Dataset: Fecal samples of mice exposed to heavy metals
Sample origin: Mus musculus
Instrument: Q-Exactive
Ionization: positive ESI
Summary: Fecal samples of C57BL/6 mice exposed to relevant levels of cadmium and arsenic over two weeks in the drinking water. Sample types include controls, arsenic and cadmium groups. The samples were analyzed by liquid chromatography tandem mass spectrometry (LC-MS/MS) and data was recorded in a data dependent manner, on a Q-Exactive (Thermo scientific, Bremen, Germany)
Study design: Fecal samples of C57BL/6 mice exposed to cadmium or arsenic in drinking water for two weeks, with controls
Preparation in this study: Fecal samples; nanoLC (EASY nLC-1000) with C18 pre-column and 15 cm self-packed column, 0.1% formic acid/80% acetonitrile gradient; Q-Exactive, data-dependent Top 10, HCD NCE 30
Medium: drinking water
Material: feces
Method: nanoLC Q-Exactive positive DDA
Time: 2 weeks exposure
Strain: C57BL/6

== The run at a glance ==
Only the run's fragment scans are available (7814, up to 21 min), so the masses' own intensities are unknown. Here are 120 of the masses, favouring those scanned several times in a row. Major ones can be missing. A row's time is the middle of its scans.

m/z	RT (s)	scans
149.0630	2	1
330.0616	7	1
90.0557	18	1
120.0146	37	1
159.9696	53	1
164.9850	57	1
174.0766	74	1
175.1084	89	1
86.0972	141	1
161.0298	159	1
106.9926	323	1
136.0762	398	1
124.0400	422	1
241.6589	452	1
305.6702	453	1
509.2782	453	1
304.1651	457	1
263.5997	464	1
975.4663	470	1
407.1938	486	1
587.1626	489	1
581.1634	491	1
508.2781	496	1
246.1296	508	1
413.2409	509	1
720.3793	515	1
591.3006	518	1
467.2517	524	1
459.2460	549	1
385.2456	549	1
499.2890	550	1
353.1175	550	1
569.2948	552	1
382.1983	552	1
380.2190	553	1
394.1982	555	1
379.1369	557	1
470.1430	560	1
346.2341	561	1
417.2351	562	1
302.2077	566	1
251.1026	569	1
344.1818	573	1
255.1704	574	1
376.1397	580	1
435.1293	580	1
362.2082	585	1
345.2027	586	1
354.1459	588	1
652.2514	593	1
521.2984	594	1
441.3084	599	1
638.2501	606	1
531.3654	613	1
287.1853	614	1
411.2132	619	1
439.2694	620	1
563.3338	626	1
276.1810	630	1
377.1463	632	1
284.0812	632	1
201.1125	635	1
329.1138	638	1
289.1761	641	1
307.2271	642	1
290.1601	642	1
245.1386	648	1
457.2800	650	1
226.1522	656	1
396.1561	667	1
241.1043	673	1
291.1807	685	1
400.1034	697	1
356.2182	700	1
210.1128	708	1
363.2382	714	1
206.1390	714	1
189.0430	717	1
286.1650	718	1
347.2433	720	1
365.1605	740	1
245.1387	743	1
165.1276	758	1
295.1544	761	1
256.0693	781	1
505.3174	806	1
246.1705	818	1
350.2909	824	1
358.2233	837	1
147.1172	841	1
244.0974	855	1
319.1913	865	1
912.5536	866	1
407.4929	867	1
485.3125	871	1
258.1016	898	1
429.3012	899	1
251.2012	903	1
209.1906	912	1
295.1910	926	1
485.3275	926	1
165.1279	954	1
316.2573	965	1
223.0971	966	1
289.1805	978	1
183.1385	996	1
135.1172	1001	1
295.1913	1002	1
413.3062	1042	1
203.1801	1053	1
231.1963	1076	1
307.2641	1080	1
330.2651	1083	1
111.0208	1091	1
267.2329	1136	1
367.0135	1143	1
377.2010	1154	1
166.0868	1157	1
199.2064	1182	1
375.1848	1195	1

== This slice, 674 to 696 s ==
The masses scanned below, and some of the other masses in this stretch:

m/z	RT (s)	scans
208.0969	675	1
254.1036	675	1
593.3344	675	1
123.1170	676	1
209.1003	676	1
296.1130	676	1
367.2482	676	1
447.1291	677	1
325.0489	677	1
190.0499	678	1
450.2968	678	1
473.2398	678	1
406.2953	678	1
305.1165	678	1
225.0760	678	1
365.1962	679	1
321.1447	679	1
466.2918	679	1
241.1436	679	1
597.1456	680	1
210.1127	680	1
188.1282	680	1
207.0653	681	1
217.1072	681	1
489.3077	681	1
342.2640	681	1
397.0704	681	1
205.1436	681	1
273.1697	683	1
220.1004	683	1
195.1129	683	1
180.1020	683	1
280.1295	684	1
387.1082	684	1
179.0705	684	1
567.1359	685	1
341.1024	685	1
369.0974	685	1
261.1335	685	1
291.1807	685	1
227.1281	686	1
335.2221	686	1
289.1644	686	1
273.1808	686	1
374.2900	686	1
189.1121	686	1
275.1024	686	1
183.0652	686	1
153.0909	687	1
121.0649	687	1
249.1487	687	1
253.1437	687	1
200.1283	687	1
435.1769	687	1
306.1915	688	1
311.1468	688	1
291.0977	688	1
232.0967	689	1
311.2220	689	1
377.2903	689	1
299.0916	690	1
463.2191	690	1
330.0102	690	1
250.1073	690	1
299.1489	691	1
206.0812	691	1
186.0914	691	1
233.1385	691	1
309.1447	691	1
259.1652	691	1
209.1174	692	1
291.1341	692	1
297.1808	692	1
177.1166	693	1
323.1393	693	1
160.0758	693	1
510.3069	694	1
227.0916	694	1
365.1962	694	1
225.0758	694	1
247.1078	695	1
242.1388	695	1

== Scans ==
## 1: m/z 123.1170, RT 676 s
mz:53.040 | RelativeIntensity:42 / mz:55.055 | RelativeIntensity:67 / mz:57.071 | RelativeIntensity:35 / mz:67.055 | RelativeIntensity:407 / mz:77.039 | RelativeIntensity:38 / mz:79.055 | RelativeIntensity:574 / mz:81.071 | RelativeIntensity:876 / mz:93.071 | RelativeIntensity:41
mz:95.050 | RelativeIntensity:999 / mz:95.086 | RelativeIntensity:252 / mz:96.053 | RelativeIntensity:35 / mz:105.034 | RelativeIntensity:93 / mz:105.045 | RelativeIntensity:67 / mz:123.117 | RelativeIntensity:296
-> Composition C9H15+; not identified further.
Peak formulas, by exact mass:
123.117 C9H15+ (precursor)
95.086 C7H11+ (C2H4 lost)
93.071 C7H9+ (C2H6 lost)
81.071 C6H9+ (C3H6 lost)
79.055 C6H7+ (C3H8 lost)
67.055 C5H7+ (C4H8 lost)
55.055 C4H7+ (C5H8 lost)
53.040 C4H5+ (C5H10 lost)

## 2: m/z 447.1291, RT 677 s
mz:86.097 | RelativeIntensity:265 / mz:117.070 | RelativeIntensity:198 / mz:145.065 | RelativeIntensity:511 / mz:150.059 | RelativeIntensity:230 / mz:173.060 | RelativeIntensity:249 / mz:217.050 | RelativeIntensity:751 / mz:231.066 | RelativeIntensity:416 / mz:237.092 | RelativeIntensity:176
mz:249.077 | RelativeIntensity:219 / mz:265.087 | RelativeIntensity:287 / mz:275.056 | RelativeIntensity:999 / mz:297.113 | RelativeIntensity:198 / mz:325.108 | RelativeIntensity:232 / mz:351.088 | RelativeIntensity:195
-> Fragments with one fitting formula: 117.070 C9H9+, 86.097 C5H12N+. Often a marker: 86.097 (leucine or isoleucine immonium); isomers are possible.

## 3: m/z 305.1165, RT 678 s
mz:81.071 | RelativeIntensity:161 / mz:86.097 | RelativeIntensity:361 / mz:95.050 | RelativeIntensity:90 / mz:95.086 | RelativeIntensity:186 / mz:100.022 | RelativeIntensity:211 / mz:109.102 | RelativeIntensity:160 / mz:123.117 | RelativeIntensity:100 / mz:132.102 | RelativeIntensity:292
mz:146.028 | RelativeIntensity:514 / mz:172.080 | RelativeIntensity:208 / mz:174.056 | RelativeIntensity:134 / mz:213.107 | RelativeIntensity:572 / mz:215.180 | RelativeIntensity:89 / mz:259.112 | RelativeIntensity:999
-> Mass differences fit CH2O2 to 259.112. Fragments with one fitting formula: 123.117 C9H15+, 109.102 C8H13+, 95.086 C7H11+, 95.050 C6H7O+, 86.097 C5H12N+, 81.071 C6H9+. Often a marker: 86.097 (leucine or isoleucine immonium); isomers are possible. Candidate ion formulas, none certain: C12H21N2O5S+, score 0.48.

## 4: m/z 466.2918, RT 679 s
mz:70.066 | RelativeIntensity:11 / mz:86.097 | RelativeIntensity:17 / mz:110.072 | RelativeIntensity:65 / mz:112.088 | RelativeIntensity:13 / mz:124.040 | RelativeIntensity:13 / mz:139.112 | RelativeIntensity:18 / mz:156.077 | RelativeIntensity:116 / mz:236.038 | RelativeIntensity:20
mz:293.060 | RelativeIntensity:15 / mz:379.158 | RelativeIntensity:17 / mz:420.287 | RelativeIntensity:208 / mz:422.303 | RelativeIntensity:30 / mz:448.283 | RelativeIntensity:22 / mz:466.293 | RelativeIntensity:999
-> Ion formula probably C24H40N3O6+. This scan alone may not settle the call.
Peak formulas, by exact mass:
466.293 C24H40N3O6+ (precursor)
448.283 C24H38N3O5+ (H2O lost)
422.303 C23H40N3O4+ (CO2 lost)
420.287 C23H38N3O4+ (CH2O2 lost)
156.077 C6H10N3O2+
139.112 C9H15O+
124.040 C6H6NO2+
112.088 C5H10N3+
110.072 C5H8N3+
86.097 C5H12N+
70.066 C4H8N+

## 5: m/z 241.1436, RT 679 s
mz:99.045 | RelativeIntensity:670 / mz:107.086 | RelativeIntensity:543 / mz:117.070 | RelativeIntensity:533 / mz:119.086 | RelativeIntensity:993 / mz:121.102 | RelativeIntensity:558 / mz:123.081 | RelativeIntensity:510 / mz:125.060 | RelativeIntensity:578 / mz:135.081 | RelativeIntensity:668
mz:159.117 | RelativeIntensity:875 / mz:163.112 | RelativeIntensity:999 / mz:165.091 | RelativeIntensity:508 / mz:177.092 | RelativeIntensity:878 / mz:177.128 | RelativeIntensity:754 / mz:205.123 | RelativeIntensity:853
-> Ion C13H21O4+, likely [M+H]+ of C13H20O4; structure open. This scan alone may not settle the call.
Peak formulas, by exact mass:
205.123 C13H17O2+ (2 H2O lost)
177.128 C12H17O+ (CH2O2 + H2O lost)
177.092 C11H13O2+
165.091 C10H13O2+ (C3H8O2 lost)
163.112 C11H15O+ (C2H6O3 lost)
159.117 C12H15+
135.081 C9H11O+
125.060 C7H9O2+
123.081 C8H11O+
121.102 C9H13+
119.086 C9H11+
117.070 C9H9+
107.086 C8H11+
99.045 C5H7O2+

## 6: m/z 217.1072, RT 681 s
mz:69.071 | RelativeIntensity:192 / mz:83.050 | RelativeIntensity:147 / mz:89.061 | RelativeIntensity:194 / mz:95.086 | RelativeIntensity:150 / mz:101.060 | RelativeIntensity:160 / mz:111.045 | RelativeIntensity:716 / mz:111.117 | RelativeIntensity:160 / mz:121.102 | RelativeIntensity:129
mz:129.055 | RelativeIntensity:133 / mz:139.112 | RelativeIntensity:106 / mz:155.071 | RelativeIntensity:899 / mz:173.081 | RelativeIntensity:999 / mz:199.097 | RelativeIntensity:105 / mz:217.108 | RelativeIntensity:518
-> Ion C10H17O5+, likely [M+H]+ of C10H16O5; structure open.
Peak formulas, by exact mass:
217.108 C10H17O5+ (precursor)
199.097 C10H15O4+ (H2O lost)
173.081 C8H13O4+ (C2H4O lost)
155.071 C8H11O3+ (C2H6O2 lost)
139.112 C9H15O+ (CH2O4 lost)
129.055 C6H9O3+ (C4H8O2 lost)
121.102 C9H13+ (CH4O5 lost)
111.117 C8H15+
111.045 C6H7O2+
101.060 C5H9O2+
95.086 C7H11+
89.061 C4H9O2+
83.050 C5H7O+
69.071 C5H9+
Chance of each structure:
Lactone G (AA-DEG), O=C1CCCCC(=O)OCCOCCO1 as [M+H]+, p=0.29
bis(2-hydroxyethyl) hexanedioate, O=C(CCCCC(=O)OCCO)OCCO as [M+H-H2O]+, p=0.05
something else, p=0.66

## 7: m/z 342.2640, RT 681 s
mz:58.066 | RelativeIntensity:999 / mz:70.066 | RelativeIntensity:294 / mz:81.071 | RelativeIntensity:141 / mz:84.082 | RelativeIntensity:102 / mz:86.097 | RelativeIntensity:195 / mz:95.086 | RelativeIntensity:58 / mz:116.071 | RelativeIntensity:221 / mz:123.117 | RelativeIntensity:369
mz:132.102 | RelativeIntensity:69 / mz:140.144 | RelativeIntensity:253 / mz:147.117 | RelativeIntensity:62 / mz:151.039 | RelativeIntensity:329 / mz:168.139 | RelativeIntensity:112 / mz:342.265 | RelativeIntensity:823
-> Ion formula probably C19H36NO4+.
Peak formulas, by exact mass:
342.265 C19H36NO4+ (precursor)
168.139 C10H18NO+
151.039 C8H7O3+
147.117 C11H15+
140.144 C9H18N+
132.102 C6H14NO2+
123.117 C9H15+
116.071 C5H10NO2+
95.086 C7H11+
86.097 C5H12N+
84.082 C5H10N+
81.071 C6H9+
70.066 C4H8N+
58.066 C3H8N+

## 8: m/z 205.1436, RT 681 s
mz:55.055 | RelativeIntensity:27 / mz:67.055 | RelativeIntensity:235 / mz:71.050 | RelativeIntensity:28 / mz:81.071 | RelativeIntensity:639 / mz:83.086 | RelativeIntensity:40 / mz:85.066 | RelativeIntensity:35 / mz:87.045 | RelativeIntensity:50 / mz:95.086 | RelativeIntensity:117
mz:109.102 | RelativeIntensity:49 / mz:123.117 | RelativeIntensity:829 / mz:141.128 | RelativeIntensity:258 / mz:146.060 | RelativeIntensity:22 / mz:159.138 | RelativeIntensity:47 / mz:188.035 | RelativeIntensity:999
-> Ion C10H21O4+, likely [M+H]+ of C10H20O4; structure open.
Peak formulas, by exact mass:
159.138 C9H19O2+ (CH2O2 lost)
141.128 C9H17O+ (CH2O2 + H2O lost)
123.117 C9H15+
109.102 C8H13+
95.086 C7H11+
87.045 C4H7O2+
83.086 C6H11+
81.071 C6H9+
67.055 C5H7+
Chance of each structure for C10H20O4 [M+H]+:
2,10-dihydroxydecanoic acid, O=C(O)C(O)CCCCCCCCO, p=0.16
something else, p=0.84

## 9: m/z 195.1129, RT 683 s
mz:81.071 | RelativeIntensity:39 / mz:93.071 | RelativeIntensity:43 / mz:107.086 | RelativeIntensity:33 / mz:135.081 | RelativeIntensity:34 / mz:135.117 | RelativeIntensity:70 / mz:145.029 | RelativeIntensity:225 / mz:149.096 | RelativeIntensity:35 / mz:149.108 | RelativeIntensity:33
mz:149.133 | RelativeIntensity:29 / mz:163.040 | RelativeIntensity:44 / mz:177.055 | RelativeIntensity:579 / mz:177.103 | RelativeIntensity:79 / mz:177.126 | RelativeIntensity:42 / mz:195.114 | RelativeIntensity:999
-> Ion formula probably C10H15N2O2+.

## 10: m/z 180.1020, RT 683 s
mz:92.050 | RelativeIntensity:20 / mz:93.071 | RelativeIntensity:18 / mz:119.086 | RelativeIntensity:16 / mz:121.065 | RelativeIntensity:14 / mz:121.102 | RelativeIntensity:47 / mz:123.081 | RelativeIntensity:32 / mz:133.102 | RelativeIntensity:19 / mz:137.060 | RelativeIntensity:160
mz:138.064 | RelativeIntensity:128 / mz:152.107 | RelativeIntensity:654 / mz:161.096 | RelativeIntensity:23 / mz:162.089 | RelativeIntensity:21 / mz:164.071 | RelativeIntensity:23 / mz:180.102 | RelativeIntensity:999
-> Ion C10H14NO2+, likely [M+H]+ of C10H13NO2; structure open.
Peak formulas, by exact mass:
180.102 C10H14NO2+ (precursor)
152.107 C9H14NO+ (CO lost)
137.060 C8H9O2+ (C2H5N lost)
123.081 C8H11O+ (C2H3NO lost)
121.102 C9H13+ (CHNO2 lost)
Chance of each structure for C10H13NO2 [M+H]+:
fusaric acid, CCCCc1ccc(C(=O)O)nc1, p=0.30
something else, p=0.70

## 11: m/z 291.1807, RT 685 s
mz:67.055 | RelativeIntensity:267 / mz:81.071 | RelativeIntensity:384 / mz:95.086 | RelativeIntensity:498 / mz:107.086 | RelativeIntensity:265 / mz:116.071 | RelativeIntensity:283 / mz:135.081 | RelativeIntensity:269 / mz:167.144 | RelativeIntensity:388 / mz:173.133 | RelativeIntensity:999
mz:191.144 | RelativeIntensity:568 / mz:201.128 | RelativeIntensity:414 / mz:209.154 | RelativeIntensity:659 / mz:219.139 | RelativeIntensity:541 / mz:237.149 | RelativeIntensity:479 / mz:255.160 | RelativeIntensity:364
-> Ion C14H27O6+, likely [M+H]+ of C14H26O6; structure open.
Peak formulas, by exact mass:
255.160 C14H23O4+ (2 H2O lost)
237.149 C14H21O3+ (3 H2O lost)
219.139 C14H19O2+
209.154 C13H21O2+
201.128 C14H17O+
191.144 C13H19O+
173.133 C13H17+
167.144 C11H19O+
135.081 C9H11O+
107.086 C8H11+
95.086 C7H11+
81.071 C6H9+
67.055 C5H7+
Chance of each structure for C14H26O6 [M+H]+:
O=C(O)CC(O)CCCCCCCCC(O)CC(=O)O (in silico), p=0.07
something else, p=0.93

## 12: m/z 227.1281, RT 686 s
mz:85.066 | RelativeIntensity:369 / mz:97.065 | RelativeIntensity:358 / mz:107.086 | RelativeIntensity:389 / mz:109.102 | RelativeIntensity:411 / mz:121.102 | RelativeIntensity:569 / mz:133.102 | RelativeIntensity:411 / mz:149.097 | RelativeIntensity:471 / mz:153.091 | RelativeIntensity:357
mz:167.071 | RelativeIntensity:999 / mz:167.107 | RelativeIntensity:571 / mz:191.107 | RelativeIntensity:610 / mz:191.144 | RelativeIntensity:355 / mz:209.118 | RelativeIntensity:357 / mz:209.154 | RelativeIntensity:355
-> Ion C12H19O4+, likely [M+H]+ of C12H18O4; structure open.
Peak formulas, by exact mass:
209.118 C12H17O3+ (H2O lost)
191.107 C12H15O2+ (2 H2O lost)
167.107 C10H15O2+ (C2H4O2 lost)
167.071 C9H11O3+ (C3H8O lost)
153.091 C9H13O2+ (C3H6O2 lost)
149.097 C10H13O+ (C2H6O3 lost)
133.102 C10H13+ (C2H6O4 lost)
121.102 C9H13+
109.102 C8H13+
107.086 C8H11+
97.065 C6H9O+
85.066 C5H9O+

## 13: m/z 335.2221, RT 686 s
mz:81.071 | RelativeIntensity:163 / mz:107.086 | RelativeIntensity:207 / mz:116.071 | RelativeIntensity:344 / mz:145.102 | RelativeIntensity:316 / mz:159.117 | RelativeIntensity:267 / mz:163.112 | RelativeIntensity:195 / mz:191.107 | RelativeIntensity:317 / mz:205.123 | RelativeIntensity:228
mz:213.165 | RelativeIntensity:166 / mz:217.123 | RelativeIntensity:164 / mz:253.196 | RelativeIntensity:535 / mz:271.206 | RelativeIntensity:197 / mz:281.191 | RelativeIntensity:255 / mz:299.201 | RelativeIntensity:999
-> Composition C20H31O4+; not identified further.
Peak formulas, by exact mass:
299.201 C20H27O2+ (2 H2O lost)
281.191 C20H25O+ (3 H2O lost)
271.206 C19H27O+ (CH2O2 + H2O lost)
253.196 C19H25+
217.123 C14H17O2+
213.165 C16H21+
205.123 C13H17O2+
191.107 C12H15O2+
163.112 C11H15O+
159.117 C12H15+
145.102 C11H13+
107.086 C8H11+
81.071 C6H9+

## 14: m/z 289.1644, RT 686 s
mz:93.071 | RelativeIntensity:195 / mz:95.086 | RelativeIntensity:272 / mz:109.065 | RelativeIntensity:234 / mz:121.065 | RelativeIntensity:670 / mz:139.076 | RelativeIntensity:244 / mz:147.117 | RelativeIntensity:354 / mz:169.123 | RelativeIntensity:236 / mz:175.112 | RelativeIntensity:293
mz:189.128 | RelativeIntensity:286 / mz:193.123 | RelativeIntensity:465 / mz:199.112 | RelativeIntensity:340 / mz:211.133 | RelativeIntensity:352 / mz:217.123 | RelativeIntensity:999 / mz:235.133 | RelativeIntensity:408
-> Ion C14H25O6+, likely [M+H]+ of C14H24O6; structure open.
Peak formulas, by exact mass:
235.133 C14H19O3+ (3 H2O lost)
217.123 C14H17O2+
211.133 C12H19O3+ (C2H6O3 lost)
199.112 C14H15O+
193.123 C12H17O2+
189.128 C13H17O+
175.112 C12H15O+
169.123 C10H17O2+
147.117 C11H15+
139.076 C8H11O2+
121.065 C8H9O+
109.065 C7H9O+
95.086 C7H11+
93.071 C7H9+
Chance of each structure for C14H24O6 [M+H]+:
3,10-dihydroxy-4,9-dimethyldodec-6-enedioic acid, CC(CC=CCC(C)C(O)CC(=O)O)C(O)CC(=O)O, p=0.30
something else, p=0.70

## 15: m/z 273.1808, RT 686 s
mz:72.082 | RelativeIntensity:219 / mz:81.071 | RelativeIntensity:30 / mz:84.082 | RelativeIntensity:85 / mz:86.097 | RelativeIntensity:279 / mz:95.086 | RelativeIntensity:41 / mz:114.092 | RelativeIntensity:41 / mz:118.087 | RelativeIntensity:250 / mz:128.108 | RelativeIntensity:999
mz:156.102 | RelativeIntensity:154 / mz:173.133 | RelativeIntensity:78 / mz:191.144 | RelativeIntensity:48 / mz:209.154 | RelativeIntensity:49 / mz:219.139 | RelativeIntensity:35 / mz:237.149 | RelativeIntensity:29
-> Ion C13H25N2O4+, likely [M+H]+ of C13H24N2O4; structure open.
Peak formulas, by exact mass:
156.102 C8H14NO2+
128.108 C7H14NO+
118.087 C5H12NO2+
114.092 C6H12NO+
95.086 C7H11+
86.097 C5H12N+
84.082 C5H10N+
72.082 C4H10N+

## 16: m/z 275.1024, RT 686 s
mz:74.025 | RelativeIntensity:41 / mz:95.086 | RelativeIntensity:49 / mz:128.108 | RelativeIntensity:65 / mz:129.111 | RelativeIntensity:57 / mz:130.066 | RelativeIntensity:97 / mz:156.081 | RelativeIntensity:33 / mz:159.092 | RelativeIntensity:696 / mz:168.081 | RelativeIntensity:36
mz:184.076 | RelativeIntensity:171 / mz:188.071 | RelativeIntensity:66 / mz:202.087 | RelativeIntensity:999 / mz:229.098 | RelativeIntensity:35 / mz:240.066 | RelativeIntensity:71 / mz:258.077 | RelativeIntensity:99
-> Ion C14H15N2O4+, likely [M+H]+ of C14H14N2O4; structure open.
Peak formulas, by exact mass:
258.077 C14H12NO4+ (NH3 lost)
240.066 C14H10NO3+ (H2O + NH3 lost)
202.087 C12H12NO2+ (C2H3NO2 lost)
188.071 C11H10NO2+ (C3H5NO2 lost)
184.076 C12H10NO+ (C2H5NO3 lost)
159.092 C10H11N2+
130.066 C9H8N+
95.086 C7H11+
74.025 C2H4NO2+
Chance of each structure for C14H14N2O4 [M+H]+:
CC1(C(=O)O)NC(C(=O)O)Cc2c1[nH]c1ccccc21, p=0.31
O=C(O)CC1NC(C(=O)O)Cc2c1[nH]c1ccccc21 (in silico), p=0.09
3-(1H-indol-3-yl)-2-(2-oxopropanoylamino)propanoic acid, CC(=O)C(=O)NC(Cc1c[nH]c2ccccc12)C(=O)O (in silico), p=0.03
something else, p=0.57

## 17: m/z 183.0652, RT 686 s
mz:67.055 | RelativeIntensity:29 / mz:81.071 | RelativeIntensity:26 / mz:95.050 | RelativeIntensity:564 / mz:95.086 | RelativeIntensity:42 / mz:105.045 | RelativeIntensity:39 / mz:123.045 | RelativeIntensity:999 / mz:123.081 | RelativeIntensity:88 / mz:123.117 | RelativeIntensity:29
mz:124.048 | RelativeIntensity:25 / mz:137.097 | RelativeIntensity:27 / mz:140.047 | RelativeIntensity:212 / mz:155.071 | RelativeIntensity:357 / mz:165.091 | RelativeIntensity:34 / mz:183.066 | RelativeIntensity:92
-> Ion C9H11O4+, likely [M+H]+ of C9H10O4; structure open.
Peak formulas, by exact mass:
183.066 C9H11O4+ (precursor)
155.071 C8H11O3+ (CO lost)
140.047 C7H8O3+•
123.045 C7H7O2+ (C2H4O2 lost)
95.086 C7H11+ (C2O4 lost)
95.050 C6H7O+ (C3H4O3 lost)
Chance of each structure for C9H10O4 [M+H]+:
Syringaldehyde, COc1cc(C=O)cc(OC)c1O, p=0.29
5-hydroxy-2,4-dimethoxybenzaldehyde, COc1cc(OC)c(C=O)cc1O, p=0.03
4-hydroxy-2,5-dimethoxybenzaldehyde, COc1cc(C=O)c(OC)cc1O, p=0.03
something else, p=0.65

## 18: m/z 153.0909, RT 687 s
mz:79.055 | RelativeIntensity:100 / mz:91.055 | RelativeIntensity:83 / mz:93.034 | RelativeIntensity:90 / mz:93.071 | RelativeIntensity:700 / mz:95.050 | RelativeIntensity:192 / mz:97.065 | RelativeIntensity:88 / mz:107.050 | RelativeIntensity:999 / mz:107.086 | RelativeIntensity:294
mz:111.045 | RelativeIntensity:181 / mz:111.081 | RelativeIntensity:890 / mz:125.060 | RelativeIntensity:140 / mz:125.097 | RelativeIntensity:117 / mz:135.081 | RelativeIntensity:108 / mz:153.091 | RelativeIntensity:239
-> Composition C9H13O2+; not identified further.
Peak formulas, by exact mass:
153.091 C9H13O2+ (precursor)
135.081 C9H11O+ (H2O lost)
125.097 C8H13O+ (CO lost)
125.060 C7H9O2+ (C2H4 lost)
111.081 C7H11O+ (C2H2O lost)
111.045 C6H7O2+ (C3H6 lost)
107.086 C8H11+ (CH2O2 lost)
107.050 C7H7O+ (C2H6O lost)
97.065 C6H9O+ (C3H4O lost)
95.050 C6H7O+ (C3H6O lost)
93.071 C7H9+ (C2H4O2 lost)
93.034 C6H5O+ (C3H8O lost)
91.055 C7H7+ (C2H6O2 lost)
79.055 C6H7+ (C3H6O2 lost)

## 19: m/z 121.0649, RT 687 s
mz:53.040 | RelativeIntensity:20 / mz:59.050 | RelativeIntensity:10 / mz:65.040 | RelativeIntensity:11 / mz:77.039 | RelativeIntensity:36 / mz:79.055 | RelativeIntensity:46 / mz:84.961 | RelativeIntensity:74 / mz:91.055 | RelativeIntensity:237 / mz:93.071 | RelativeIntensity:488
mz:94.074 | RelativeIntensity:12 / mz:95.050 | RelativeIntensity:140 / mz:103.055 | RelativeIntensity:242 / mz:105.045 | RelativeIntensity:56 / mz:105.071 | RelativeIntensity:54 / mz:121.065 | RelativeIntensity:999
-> Composition C8H9O+; not identified further.
Peak formulas, by exact mass:
121.065 C8H9O+ (precursor)
103.055 C8H7+ (H2O lost)
95.050 C6H7O+ (C2H2 lost)
93.071 C7H9+ (CO lost)
91.055 C7H7+ (CH2O lost)
79.055 C6H7+ (C2H2O lost)
77.039 C6H5+ (C2H4O lost)
53.040 C4H5+ (C4H4O lost)

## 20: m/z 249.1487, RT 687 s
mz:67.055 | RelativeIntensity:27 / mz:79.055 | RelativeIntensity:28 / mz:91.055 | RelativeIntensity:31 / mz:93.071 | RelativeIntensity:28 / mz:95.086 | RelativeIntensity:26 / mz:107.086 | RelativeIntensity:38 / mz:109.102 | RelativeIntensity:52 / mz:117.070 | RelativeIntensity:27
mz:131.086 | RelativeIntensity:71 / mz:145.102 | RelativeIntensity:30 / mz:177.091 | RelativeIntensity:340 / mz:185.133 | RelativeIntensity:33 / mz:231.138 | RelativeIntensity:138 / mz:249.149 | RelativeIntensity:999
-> Composition C15H21O3+; not identified further.
Peak formulas, by exact mass:
249.149 C15H21O3+ (precursor)
231.138 C15H19O2+ (H2O lost)
185.133 C14H17+ (CH2O2 + H2O lost)
177.091 C11H13O2+ (C4H8O lost)
145.102 C11H13+
131.086 C10H11+
117.070 C9H9+
109.102 C8H13+
107.086 C8H11+
95.086 C7H11+
93.071 C7H9+
91.055 C7H7+
79.055 C6H7+
67.055 C5H7+

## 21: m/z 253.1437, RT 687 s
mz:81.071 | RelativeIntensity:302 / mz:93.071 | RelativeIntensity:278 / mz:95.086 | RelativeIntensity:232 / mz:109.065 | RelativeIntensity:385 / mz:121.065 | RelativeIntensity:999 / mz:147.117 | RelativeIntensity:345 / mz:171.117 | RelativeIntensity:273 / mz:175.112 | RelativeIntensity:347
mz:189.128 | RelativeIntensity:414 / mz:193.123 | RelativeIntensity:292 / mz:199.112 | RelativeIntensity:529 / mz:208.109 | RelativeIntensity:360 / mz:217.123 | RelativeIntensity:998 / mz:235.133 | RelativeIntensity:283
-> Composition C14H21O4+; not identified further.
Peak formulas, by exact mass:
235.133 C14H19O3+ (H2O lost)
217.123 C14H17O2+ (2 H2O lost)
199.112 C14H15O+ (3 H2O lost)
193.123 C12H17O2+ (C2H4O2 lost)
189.128 C13H17O+ (CH2O2 + H2O lost)
175.112 C12H15O+ (C2H6O3 lost)
171.117 C13H15+
147.117 C11H15+
121.065 C8H9O+
109.065 C7H9O+
95.086 C7H11+
93.071 C7H9+
81.071 C6H9+

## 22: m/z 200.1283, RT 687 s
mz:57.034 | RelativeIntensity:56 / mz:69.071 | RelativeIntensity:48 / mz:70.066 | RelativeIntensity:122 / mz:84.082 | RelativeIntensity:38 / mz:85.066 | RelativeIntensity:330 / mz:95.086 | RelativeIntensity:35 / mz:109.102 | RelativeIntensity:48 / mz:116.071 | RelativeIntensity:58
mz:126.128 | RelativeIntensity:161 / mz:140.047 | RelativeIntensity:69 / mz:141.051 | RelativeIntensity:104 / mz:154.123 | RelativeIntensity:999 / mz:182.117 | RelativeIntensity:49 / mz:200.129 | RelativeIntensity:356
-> Composition C10H18NO3+; not identified further.
Peak formulas, by exact mass:
200.129 C10H18NO3+ (precursor)
154.123 C9H16NO+ (CH2O2 lost)
126.128 C8H16N+ (C2H2O3 lost)
116.071 C5H10NO2+ (C5H8O lost)
109.102 C8H13+ (C2H5NO3 lost)
85.066 C5H9O+
70.066 C4H8N+
69.071 C5H9+
57.034 C3H5O+

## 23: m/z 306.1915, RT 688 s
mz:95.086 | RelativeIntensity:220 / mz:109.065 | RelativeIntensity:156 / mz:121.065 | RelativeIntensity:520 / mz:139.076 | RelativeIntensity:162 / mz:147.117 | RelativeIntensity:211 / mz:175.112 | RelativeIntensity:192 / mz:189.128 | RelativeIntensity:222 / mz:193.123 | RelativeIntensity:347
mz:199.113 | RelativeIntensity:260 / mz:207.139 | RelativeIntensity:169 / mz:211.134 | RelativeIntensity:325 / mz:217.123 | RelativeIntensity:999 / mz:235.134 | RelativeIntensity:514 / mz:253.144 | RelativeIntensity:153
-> Comes out with scan 14, and together they fit one molecule, C14H24O6, as [M+H]+ there and [M+NH4]+ here. The ion is then C14H28NO6+.
Peak formulas, by exact mass:
253.144 C14H21O4+ (2 H2O + NH3 lost)
235.134 C14H19O3+
217.123 C14H17O2+
211.134 C12H19O3+
207.139 C13H19O2+
193.123 C12H17O2+
189.128 C13H17O+
175.112 C12H15O+
147.117 C11H15+
139.076 C8H11O2+
121.065 C8H9O+
109.065 C7H9O+
95.086 C7H11+
Chance of each structure for C14H24O6 [M+NH4]+:
3,10-dihydroxy-4,9-dimethyldodec-6-enedioic acid, CC(CC=CCC(C)C(O)CC(=O)O)C(O)CC(=O)O, p=0.29
something else, p=0.71

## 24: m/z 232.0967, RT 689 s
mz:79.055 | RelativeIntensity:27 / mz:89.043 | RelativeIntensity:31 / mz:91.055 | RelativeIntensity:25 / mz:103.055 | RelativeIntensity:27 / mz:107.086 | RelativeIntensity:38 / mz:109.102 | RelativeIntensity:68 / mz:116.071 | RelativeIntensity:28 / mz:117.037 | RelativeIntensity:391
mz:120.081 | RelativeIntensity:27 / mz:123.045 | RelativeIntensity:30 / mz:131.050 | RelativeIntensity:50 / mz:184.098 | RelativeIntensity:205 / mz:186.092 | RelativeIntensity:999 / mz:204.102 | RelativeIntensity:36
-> Composition C13H14NO3+; not identified further.
Peak formulas, by exact mass:
186.092 C12H12NO+ (CH2O2 lost)
131.050 C9H7O+
Chance of each structure for C13H13NO3 [M+H]+:
2-(furan-2-ylamino)-3-phenylpropanoic acid, O=C(O)C(Cc1ccccc1)Nc1ccco1, p=0.08
O=C(O)C(Cc1ccccc1)N1CC=CC1=O (in silico), p=0.04
something else, p=0.88

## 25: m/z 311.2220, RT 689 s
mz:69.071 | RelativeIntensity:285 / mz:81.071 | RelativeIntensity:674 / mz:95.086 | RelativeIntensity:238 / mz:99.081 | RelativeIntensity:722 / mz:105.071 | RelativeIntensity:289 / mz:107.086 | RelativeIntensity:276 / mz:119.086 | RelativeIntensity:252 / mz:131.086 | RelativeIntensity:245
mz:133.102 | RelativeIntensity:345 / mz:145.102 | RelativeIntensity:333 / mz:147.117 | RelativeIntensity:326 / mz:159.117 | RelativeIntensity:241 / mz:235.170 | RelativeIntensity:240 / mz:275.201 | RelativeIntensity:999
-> Composition C18H31O4+; not identified further.
Peak formulas, by exact mass:
275.201 C18H27O2+ (2 H2O lost)
235.170 C15H23O2+ (C3H8O2 lost)
159.117 C12H15+
147.117 C11H15+
145.102 C11H13+
133.102 C10H13+
131.086 C10H11+
119.086 C9H11+
107.086 C8H11+
105.071 C8H9+
99.081 C6H11O+
95.086 C7H11+
81.071 C6H9+
69.071 C5H9+

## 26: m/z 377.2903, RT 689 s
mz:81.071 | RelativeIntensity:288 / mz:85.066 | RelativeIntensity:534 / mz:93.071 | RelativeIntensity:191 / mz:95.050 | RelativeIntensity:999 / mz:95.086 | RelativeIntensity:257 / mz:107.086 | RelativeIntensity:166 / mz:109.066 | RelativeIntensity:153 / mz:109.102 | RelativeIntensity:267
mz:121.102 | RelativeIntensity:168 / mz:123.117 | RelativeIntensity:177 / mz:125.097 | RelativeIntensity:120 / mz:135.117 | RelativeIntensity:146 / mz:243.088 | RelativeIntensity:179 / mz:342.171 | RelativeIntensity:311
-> Fragments with one fitting formula: 135.117 C10H15+, 123.117 C9H15+, 121.102 C9H13+, 109.102 C8H13+, 109.066 C7H9O+, 107.086 C8H11+, 95.086 C7H11+, 95.050 C6H7O+, 93.071 C7H9+, 85.066 C5H9O+, 81.071 C6H9+.

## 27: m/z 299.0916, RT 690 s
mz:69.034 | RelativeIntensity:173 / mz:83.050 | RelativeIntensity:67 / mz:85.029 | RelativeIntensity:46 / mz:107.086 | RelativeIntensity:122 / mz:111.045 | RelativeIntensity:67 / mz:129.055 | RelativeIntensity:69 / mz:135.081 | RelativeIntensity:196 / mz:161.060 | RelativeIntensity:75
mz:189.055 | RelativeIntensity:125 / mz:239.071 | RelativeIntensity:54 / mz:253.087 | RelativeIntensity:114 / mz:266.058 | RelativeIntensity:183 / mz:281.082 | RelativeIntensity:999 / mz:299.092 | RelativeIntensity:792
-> Ion C17H15O5+, likely [M+H]+ of C17H14O5; structure open.
Peak formulas, by exact mass:
299.092 C17H15O5+ (precursor)
281.082 C17H13O4+ (H2O lost)
266.058 C16H10O4+•
253.087 C16H13O3+ (CH2O2 lost)
239.071 C15H11O3+ (C2H4O2 lost)
189.055 C11H9O3+
161.060 C10H9O2+
135.081 C9H11O+
129.055 C6H9O3+
111.045 C6H7O2+
85.029 C4H5O2+
83.050 C5H7O+
69.034 C4H5O+

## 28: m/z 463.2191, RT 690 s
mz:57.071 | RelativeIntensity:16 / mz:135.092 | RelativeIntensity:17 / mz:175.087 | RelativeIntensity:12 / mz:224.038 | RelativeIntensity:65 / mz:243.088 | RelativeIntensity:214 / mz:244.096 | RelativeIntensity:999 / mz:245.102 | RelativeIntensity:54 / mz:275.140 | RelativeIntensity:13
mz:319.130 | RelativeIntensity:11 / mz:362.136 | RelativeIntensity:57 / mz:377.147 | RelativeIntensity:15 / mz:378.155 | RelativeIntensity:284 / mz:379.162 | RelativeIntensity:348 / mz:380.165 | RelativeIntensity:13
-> Candidate ion formulas, none certain: C22H31N4O7+, score 0.10.

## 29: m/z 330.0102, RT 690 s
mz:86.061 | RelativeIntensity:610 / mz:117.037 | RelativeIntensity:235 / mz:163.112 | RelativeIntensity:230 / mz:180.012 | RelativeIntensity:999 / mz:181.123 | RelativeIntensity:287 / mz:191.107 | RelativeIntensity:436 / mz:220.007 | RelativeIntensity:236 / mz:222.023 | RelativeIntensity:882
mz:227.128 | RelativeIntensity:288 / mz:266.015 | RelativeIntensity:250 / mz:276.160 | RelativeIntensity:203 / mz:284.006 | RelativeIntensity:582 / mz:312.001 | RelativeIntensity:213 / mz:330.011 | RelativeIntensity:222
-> Mass differences fit H2O to 312.001, CH2O2 to 284.006. Fragments with one fitting formula: 86.061 C4H8NO+.

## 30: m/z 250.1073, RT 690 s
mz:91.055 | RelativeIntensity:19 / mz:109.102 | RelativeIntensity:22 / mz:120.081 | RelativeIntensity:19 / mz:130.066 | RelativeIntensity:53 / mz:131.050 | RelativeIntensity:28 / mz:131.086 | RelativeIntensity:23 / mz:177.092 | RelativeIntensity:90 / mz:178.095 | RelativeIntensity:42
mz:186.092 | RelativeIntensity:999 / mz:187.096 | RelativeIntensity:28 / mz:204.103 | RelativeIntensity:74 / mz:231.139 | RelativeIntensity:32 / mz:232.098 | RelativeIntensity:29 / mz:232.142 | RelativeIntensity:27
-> Ion formula probably C13H16NO4+.
Peak formulas, by exact mass:
204.103 C12H14NO2+ (CH2O2 lost)
186.092 C12H12NO+ (CH2O2 + H2O lost)
177.092 C11H13O2+ (C2H3NO2 lost)
130.066 C9H8N+

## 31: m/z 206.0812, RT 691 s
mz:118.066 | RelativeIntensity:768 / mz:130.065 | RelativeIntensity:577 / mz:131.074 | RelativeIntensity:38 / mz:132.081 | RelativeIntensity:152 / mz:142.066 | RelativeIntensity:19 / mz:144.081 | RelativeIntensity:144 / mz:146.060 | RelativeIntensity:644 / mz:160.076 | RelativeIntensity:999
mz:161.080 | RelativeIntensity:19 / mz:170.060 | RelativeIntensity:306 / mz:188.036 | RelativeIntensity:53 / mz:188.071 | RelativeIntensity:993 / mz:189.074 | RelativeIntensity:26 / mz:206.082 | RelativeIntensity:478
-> [M+H]+, C11H11NO3, O=C(O)C(O)Cc1c[nH]c2ccccc12, Indolelactic acid [level 2].
Peak formulas, by exact mass:
206.082 C11H12NO3+ (precursor)
188.071 C11H10NO2+ (H2O lost)
170.060 C11H8NO+ (2 H2O lost)
160.076 C10H10NO+ (CH2O2 lost)
146.060 C9H8NO+ (C2H4O2 lost)
144.081 C10H10N+ (CH2O3 lost)
142.066 C10H8N+ (CH2O2 + H2O lost)
132.081 C9H10N+ (C2H2O3 lost)
130.065 C9H8N+ indolylmethyl (quinolinium)
118.066 C8H8N+ (C3H4O3 lost)

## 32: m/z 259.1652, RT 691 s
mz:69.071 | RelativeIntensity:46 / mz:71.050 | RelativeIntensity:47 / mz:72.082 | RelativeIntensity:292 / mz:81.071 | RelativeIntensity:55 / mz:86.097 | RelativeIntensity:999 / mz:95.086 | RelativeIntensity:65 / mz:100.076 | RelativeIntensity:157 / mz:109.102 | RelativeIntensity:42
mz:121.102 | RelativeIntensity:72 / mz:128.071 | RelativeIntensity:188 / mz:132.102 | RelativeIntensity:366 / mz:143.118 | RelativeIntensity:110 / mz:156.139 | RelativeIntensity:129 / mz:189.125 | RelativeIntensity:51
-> Ion C12H23N2O4+, likely [M+H]+ of C12H22N2O4; structure open. Class: Carboxylic acids and derivatives.
Peak formulas, by exact mass:
189.125 C8H17N2O3+ (C4H6O lost)
156.139 C9H18NO+
143.118 C7H15N2O+
132.102 C6H14NO2+
128.071 C6H10NO2+
121.102 C9H13+
109.102 C8H13+
100.076 C5H10NO+
95.086 C7H11+
86.097 C5H12N+
81.071 C6H9+
72.082 C4H10N+
71.050 C4H7O+
69.071 C5H9+

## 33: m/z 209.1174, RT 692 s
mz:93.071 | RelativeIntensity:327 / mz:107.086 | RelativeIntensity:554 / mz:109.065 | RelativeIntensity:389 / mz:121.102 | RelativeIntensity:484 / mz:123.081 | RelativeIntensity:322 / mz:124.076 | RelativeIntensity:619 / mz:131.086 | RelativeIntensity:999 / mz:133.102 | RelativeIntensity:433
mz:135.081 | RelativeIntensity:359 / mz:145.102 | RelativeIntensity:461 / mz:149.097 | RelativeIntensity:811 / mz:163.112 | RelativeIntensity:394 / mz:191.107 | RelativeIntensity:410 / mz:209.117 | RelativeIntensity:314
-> Tentatively 12-hydroxyjasmonic acid, O=C(O)CC1CCC(=O)C1CC=CCCO or a related isomer (C12H18O4, [M+H-H2O]+).
Peak formulas, by exact mass:
209.117 C12H17O3+ (precursor)
191.107 C12H15O2+ (H2O lost)
163.112 C11H15O+ (CH2O2 lost)
149.097 C10H13O+ (C2H4O2 lost)
145.102 C11H13+ (CH2O2 + H2O lost)
135.081 C9H11O+ (C3H6O2 lost)
133.102 C10H13+ (C2H4O3 lost)
131.086 C10H11+ (C2H6O3 lost)
123.081 C8H11O+ (C4H6O2 lost)
121.102 C9H13+ (C3H4O3 lost)
109.065 C7H9O+
107.086 C8H11+
93.071 C7H9+
Chance of each structure for C12H18O4 [M+H-H2O]+:
12-hydroxyjasmonic acid, O=C(O)CC1CCC(=O)C1CC=CCCO, p=0.22
4'-hydroxyjasmonic acid, CC(O)C=CCC1C(=O)CCC1CC(=O)O, p=0.06
something else, p=0.72

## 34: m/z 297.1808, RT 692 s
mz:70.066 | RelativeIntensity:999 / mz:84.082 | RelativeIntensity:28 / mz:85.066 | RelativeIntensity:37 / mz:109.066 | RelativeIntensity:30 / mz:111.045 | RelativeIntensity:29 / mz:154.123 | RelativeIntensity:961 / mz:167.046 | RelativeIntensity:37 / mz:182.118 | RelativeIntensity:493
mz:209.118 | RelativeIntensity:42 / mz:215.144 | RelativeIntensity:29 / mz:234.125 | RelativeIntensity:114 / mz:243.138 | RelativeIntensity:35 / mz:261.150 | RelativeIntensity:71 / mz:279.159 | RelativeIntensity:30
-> Ion C15H25N2O4+, likely [M+H]+ of C15H24N2O4; structure open.
Peak formulas, by exact mass:
209.118 C12H17O3+ (C3H8N2O lost)
182.118 C10H16NO2+
154.123 C9H16NO+
70.066 C4H8N+

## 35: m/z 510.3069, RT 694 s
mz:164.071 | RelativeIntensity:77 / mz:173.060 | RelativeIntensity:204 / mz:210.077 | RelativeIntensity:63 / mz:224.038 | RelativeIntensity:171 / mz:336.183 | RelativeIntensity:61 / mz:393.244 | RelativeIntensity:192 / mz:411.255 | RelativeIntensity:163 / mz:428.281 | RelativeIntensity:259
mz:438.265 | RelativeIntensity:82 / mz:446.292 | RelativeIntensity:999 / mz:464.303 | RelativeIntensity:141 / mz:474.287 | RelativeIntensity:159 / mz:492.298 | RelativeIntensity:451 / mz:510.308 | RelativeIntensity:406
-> Mass differences fit H2O to 492.298, 2 H2O to 474.287, CH2O2 to 464.303, CH2O2 + H2O to 446.292. Candidate ion formulas, none certain: C27H44NO8+, score 0.87. If C27H44NO8+: fragments: 492.298 C27H42NO7+, 474.287 C27H40NO6+, 464.303 C26H42NO6+, 446.292 C26H40NO5+, 438.265 C27H36NO4+, 428.281 C26H38NO4+, 411.255 C26H35O4+, 393.244 C26H33O3+, 336.183 C18H26NO5+, 210.077 C10H12NO4+, 173.060 C11H9O2+, 164.071 C9H10NO2+.

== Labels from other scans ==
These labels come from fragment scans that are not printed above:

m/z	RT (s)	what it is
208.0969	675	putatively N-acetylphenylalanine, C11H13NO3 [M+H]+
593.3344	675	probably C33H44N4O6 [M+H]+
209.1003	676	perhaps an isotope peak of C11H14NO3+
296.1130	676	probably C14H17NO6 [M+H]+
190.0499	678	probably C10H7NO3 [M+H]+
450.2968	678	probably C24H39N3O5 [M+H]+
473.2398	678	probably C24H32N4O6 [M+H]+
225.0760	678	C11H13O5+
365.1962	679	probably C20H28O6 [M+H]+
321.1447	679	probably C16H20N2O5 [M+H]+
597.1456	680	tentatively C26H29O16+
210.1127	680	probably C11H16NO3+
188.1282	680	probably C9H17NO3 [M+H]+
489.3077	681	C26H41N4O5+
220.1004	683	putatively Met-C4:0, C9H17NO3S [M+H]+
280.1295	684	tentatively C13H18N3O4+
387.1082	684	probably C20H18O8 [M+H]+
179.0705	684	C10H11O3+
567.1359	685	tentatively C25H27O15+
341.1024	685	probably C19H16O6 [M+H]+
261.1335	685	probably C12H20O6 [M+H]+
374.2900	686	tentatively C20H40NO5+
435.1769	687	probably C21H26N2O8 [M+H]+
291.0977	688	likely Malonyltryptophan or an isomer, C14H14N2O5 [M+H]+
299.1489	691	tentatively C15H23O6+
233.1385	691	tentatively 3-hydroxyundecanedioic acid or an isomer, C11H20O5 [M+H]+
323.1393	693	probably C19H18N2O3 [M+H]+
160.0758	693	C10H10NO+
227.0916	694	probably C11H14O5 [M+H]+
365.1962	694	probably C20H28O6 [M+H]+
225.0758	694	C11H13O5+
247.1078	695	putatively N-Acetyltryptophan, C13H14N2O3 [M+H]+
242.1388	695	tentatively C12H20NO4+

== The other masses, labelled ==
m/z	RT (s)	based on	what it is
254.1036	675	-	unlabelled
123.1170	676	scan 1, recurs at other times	C9H15+ (perhaps background, or a peak's tail)
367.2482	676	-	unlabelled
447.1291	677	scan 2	unlabelled
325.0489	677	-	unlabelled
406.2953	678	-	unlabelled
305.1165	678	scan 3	unlabelled
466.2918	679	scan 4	tentatively C24H40N3O6+
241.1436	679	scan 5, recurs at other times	probably C13H20O4 [M+H]+ (perhaps background, or a peak's tail)
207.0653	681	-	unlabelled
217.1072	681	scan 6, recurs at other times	probably C10H16O5 [M+H]+ (perhaps background, or a peak's tail)
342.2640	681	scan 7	tentatively C19H36NO4+
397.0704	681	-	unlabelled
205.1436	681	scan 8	probably C10H20O4 [M+H]+
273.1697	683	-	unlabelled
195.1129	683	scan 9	tentatively C10H15N2O2+
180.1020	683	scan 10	probably C10H13NO2 [M+H]+
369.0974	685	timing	probably [M+H-H2O]+ of the molecule that gives 387.1082 (C20H18O8)
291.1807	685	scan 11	probably C14H26O6 [M+H]+
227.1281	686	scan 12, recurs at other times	probably C12H18O4 [M+H]+ (perhaps background, or a peak's tail)
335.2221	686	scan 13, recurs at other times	C20H31O4+ (perhaps background, or a peak's tail)
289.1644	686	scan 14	probably C14H24O6 [M+H]+
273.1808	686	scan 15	probably C13H24N2O4 [M+H]+
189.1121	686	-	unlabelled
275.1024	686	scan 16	probably C14H14N2O4 [M+H]+
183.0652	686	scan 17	probably C9H10O4 [M+H]+
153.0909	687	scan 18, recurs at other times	C9H13O2+ (perhaps background, or a peak's tail)
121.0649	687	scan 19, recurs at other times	C8H9O+ (perhaps background, or a peak's tail)
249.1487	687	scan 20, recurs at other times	C15H21O3+ (perhaps background, or a peak's tail)
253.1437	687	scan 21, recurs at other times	C14H21O4+ (perhaps background, or a peak's tail)
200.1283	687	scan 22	C10H18NO3+
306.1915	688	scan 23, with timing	probably [M+NH4]+ of the molecule that gives 289.1644 (C14H24O6)
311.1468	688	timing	probably [M+Na]+ of the molecule that gives 289.1644 (C14H24O6)
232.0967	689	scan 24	C13H14NO3+
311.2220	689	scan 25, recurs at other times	C18H31O4+ (perhaps background, or a peak's tail)
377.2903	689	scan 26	unlabelled
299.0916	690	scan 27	probably C17H14O5 [M+H]+
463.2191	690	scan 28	unlabelled
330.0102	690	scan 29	unlabelled
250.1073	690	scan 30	tentatively C13H16NO4+
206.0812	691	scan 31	putatively Indolelactic acid, C11H11NO3 [M+H]+
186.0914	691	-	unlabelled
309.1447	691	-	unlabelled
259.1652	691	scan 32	probably C12H22N2O4 [M+H]+
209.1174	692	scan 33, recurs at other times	tentatively 12-hydroxyjasmonic acid or an isomer, C12H18O4 [M+H-H2O]+ (perhaps background, or a peak's tail)
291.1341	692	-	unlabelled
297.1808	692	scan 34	probably C15H24N2O4 [M+H]+
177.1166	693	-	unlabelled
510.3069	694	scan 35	unlabelled

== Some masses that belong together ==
- At 684 s, 2 masses probably come from one molecule, C20H18O8: 387.1082 [M+H]+ and 369.0974 [M+H-H2O]+.
- At 686 s, 3 masses probably come from one molecule, C14H24O6: 289.1644 [M+H]+, 311.1468 [M+Na]+ and 306.1915 [M+NH4]+.